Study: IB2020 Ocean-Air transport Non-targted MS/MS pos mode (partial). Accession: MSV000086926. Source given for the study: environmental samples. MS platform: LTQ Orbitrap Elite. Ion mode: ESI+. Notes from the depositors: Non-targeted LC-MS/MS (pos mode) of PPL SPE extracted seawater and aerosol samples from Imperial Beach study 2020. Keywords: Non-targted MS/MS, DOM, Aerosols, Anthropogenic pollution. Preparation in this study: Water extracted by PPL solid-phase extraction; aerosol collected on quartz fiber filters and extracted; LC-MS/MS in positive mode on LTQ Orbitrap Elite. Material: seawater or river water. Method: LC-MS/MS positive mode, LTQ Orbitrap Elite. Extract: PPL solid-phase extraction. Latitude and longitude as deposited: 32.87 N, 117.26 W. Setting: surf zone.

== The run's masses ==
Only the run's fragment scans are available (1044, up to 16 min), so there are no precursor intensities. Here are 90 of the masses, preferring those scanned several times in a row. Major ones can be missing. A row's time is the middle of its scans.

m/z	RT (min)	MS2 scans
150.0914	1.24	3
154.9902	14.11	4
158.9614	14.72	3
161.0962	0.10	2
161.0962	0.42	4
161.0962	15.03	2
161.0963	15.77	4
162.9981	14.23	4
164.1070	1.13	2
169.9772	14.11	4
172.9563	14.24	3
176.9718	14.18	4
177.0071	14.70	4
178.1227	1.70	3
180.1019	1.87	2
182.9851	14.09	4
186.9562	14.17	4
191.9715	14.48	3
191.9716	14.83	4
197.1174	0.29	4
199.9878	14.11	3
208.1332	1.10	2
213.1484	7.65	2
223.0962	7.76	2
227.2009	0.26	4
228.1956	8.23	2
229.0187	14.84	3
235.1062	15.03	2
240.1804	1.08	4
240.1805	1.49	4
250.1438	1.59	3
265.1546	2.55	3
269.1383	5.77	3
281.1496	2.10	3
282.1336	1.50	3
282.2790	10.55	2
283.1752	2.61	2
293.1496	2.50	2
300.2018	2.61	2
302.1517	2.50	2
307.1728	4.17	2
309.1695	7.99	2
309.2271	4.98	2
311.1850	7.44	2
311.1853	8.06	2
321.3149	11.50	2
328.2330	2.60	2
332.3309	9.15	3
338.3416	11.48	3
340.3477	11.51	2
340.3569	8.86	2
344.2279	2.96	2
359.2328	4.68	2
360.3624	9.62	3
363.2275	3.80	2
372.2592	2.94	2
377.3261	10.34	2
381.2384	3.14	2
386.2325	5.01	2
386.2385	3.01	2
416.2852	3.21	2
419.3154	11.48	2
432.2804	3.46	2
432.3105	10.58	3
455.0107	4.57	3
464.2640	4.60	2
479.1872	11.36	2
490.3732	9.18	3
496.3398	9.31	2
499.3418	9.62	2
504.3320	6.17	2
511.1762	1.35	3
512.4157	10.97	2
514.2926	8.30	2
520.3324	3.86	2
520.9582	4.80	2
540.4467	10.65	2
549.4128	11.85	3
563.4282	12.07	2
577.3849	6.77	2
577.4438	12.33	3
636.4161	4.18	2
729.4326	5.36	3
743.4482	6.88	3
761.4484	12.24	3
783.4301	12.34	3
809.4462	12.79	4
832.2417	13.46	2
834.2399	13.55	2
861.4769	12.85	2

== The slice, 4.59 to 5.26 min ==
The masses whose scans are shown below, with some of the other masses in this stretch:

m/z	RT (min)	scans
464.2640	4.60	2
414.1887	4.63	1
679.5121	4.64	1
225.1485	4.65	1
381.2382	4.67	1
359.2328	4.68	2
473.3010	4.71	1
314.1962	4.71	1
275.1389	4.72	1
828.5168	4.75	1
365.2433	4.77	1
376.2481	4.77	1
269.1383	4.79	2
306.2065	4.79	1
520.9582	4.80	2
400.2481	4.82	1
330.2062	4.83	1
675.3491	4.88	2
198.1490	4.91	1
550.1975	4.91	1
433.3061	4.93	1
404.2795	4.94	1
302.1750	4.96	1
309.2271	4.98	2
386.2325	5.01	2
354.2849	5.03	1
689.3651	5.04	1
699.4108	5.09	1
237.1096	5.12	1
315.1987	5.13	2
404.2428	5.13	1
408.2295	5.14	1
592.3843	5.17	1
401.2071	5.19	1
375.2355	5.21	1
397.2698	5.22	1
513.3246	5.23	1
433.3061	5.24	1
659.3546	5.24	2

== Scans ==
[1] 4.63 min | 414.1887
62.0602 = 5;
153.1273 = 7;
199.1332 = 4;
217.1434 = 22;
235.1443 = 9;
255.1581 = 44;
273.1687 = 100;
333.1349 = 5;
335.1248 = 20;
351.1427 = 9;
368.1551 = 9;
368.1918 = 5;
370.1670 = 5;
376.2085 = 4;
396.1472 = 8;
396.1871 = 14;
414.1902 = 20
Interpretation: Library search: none. Candidate ion formulas, none certain: C21H29NNaO6+, score 0.10. Mass differences fit C2H8NO4P to 273.1687. Small ions: 153.1273 C10H17O+, 62.0602 C2H8NO+.

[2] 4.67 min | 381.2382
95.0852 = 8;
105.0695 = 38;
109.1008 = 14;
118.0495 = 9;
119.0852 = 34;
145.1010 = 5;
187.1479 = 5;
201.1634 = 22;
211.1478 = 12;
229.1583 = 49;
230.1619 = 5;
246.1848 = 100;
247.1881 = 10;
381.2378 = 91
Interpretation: Best formula C20H32N2O5 as [M+H]+; not identified further.

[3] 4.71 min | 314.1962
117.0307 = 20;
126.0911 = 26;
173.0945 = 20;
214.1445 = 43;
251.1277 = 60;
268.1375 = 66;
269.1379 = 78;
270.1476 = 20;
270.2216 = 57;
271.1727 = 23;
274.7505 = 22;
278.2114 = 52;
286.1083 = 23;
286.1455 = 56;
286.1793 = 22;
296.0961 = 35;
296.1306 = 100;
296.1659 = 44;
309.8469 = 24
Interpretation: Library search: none. No formula scored well. Mass differences fit C2H7N to 269.1379. Small ions: 126.0911 C7H12NO+.

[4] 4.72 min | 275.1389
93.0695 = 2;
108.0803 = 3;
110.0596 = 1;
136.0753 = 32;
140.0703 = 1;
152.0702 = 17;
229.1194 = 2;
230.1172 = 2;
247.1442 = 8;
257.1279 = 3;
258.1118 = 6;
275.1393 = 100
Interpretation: Assigned ions: 152.0702 C8H10NO2+, 136.0753 C8H10NO+. C15H19N2O3+; most likely C15H18N2O3 as [M+H]+. No structure assigned. Estimated probability 0.97.

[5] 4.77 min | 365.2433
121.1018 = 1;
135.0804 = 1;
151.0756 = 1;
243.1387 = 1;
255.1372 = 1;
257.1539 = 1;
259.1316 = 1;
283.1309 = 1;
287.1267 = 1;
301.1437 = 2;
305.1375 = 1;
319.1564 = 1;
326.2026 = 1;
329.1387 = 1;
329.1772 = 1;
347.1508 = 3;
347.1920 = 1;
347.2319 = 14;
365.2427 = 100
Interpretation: Peaks explained: 347.2319 C20H31N2O3+, 255.1372 C17H19O2+, 151.0756 C9H11O2+, 135.0804 C9H11O+. Tentative composition C20H33N2O4+. Estimated probability 0.77.

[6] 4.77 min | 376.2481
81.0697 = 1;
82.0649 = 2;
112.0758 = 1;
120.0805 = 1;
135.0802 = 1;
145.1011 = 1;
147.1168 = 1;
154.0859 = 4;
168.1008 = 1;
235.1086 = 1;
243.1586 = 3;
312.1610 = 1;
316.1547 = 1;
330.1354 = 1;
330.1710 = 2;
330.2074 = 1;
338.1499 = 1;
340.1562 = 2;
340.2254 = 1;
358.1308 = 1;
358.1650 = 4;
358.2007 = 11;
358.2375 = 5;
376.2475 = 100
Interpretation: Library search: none. No formula scored well. Mass differences fit H2O to 358.2375. Small ions: 154.0859 C8H12NO2+, 145.1011 C11H13+, 82.0649 C5H8N+, 81.0697 C6H9+.

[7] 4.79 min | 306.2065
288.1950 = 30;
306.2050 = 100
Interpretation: C18H28NO3+; most likely C18H27NO3 as [M+H]+. No structure assigned. Estimated probability 0.89.
Possible structures for C18H27NO3 [M+H]+ (probability): Preubetain E, CN1C(CCCCCC(=O)O)CC(O)C1Cc1ccccc1, p=0.10; CCCCCC(O)C=CCNC(Cc1ccccc1)C(=O)O, p=0.03; CC(CCC(=O)O)C1CCC2C3CCC(=O)NC3=CCC12C, p=0.03; none of these, p=0.84

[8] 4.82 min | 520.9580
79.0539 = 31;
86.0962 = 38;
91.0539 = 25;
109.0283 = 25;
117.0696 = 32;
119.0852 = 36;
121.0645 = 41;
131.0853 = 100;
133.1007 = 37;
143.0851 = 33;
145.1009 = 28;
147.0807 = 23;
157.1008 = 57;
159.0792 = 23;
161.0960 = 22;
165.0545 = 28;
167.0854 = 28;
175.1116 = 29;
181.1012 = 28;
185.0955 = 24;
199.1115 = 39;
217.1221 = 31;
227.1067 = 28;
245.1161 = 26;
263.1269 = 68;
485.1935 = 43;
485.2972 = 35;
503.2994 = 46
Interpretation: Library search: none. No formula scored well. Small ions: 157.1008 C12H13+, 133.1007 C10H13+, 131.0853 C10H11+, 121.0645 C8H9O+, 86.0962 C5H12N+. Commonly read as 86.0962 (leucine or isoleucine immonium), though other structures fit.

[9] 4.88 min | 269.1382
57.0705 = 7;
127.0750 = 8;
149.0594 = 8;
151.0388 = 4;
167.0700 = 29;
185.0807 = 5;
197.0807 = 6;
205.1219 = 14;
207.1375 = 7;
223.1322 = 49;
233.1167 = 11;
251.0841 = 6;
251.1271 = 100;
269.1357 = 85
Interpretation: Fragment formulas: 251.1271 C14H19O4+, 223.1322 C13H19O3+, 205.1219 C13H17O2+, 167.0700 C9H11O3+. C14H21O5+; most likely C14H20O5 as [M+H]+. No structure assigned. Estimated probability 0.83.

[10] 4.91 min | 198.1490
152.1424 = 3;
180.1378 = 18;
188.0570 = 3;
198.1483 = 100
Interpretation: Composition C11H20NO2+; not identified further. Estimated probability 1.00.

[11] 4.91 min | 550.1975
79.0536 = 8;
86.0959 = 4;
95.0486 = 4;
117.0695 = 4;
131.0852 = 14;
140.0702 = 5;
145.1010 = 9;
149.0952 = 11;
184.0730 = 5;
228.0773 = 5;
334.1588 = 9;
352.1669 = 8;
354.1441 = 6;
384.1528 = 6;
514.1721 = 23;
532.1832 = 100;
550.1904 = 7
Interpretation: Peaks explained: 532.1832 C22H24F2N9O5+, 514.1721 C22H22F2N9O4+, 149.0952 C10H13O+, 79.0536 C6H7+. Ion C22H26F2N9O6+; neutral C22H25F2N9O6, RDBE 14; structure open.

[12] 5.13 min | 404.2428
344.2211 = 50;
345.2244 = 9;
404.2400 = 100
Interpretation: Tentative composition C23H34NO5+. Estimated probability 0.68.

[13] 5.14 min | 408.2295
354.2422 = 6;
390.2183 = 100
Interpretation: C23H35ClNO3+; most likely C23H34ClNO3 as [M+H]+. No structure assigned. A better scan would help confirm this. Estimated probability 0.73.
Possible structures for C23H34ClNO3 [M+H]+ (probability): Pinnarine, CC1=CCC2CCCC3(CCCC3C(C)C=CC(O)C=C(Cl)CCOC1=O)N2, p=0.08; CCCCCC(O)c1ccc(N2CCC(Cl)C2CC=CCCCC(=O)O)cc1, p=0.06; none of these, p=0.86

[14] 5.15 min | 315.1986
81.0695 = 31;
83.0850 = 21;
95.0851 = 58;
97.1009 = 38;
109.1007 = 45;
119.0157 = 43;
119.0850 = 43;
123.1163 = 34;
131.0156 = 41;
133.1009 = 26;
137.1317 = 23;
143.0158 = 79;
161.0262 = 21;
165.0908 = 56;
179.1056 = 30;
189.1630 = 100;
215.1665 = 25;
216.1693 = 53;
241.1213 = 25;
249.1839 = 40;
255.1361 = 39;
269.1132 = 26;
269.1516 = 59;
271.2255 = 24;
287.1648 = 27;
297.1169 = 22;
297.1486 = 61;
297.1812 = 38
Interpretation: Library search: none. No formula scored well. Small ions: 123.1163 C9H15+, 109.1007 C8H13+, 97.1009 C7H13+, 95.0851 C7H11+, 81.0695 C6H9+.

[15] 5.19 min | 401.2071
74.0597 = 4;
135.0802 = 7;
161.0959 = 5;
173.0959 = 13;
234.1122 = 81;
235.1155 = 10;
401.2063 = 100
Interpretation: Assigned product ions: 234.1122 C13H16NO3+, 173.0959 C12H13O+, 135.0802 C9H11O+. C22H29N2O5+; most likely C22H28N2O5 as [M+H]+. No structure assigned. Estimated probability 0.86.
Possible structures for C22H28N2O5 [M+H]+ (probability): CC(Cc1ccc(OCC2CNC(=O)O2)cc1)NCC(O)COc1ccccc1 (in silico), p=0.20; none of these, p=0.80

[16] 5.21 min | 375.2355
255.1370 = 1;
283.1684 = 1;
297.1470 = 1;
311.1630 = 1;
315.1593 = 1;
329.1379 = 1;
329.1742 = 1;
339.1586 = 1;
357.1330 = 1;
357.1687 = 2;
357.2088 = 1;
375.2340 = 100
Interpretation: Composition C17H36NaO7+; not identified further. Another ion of the same compound would help confirm this.

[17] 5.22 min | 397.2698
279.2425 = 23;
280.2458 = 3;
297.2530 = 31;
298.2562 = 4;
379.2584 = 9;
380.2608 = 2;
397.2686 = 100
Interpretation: Tentative composition C21H37N2O5+. Estimated probability 0.57.

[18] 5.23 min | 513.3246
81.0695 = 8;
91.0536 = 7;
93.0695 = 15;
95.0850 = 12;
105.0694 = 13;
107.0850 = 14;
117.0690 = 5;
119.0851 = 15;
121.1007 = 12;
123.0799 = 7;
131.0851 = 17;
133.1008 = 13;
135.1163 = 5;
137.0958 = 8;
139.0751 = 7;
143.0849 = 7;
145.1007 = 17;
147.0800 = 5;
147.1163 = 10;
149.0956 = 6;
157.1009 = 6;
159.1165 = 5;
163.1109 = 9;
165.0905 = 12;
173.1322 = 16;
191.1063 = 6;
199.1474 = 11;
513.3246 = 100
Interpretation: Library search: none. Candidate ion formulas, none certain: C28H49O6S+, score 0.74. If right, neutral C28H48O6S, [M+H]+. Under C28H49O6S+: peaks explained: 173.1322 C13H17+, 145.1007 C11H13+, 131.0851 C10H11+.

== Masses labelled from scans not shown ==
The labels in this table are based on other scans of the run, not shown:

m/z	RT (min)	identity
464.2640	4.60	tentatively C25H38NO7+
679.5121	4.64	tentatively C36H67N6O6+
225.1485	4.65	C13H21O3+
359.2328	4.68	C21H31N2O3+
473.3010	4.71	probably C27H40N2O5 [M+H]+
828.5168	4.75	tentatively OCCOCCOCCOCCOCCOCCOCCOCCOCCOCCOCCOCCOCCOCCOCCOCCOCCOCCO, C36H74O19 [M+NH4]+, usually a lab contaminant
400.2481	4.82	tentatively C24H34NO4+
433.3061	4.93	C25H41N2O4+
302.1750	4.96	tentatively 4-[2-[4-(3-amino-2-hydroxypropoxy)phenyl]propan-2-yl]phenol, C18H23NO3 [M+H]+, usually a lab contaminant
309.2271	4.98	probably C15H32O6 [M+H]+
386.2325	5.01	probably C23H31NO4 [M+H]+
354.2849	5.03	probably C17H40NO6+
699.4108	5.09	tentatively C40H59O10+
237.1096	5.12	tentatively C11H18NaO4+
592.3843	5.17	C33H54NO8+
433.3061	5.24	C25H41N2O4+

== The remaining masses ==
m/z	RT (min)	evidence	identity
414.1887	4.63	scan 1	not assigned
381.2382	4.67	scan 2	probably C20H32N2O5 [M+H]+
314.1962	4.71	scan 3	not assigned
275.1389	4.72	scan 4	probably C15H18N2O3 [M+H]+
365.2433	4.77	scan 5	tentatively C20H33N2O4+
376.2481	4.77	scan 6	not assigned
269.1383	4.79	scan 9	probably C14H20O5 [M+H]+
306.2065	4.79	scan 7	probably C18H27NO3 [M+H]+
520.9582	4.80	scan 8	not assigned
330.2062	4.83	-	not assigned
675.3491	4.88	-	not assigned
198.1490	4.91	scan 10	C11H20NO2+
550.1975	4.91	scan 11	C22H26F2N9O6+
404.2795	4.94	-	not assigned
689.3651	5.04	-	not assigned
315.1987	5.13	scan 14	not assigned
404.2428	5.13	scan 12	tentatively C23H34NO5+
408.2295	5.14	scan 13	probably C23H34ClNO3 [M+H]+
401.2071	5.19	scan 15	probably C22H28N2O5 [M+H]+
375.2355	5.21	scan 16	probably C17H36NaO7+
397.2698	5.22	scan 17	tentatively C21H37N2O5+
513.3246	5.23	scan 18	not assigned
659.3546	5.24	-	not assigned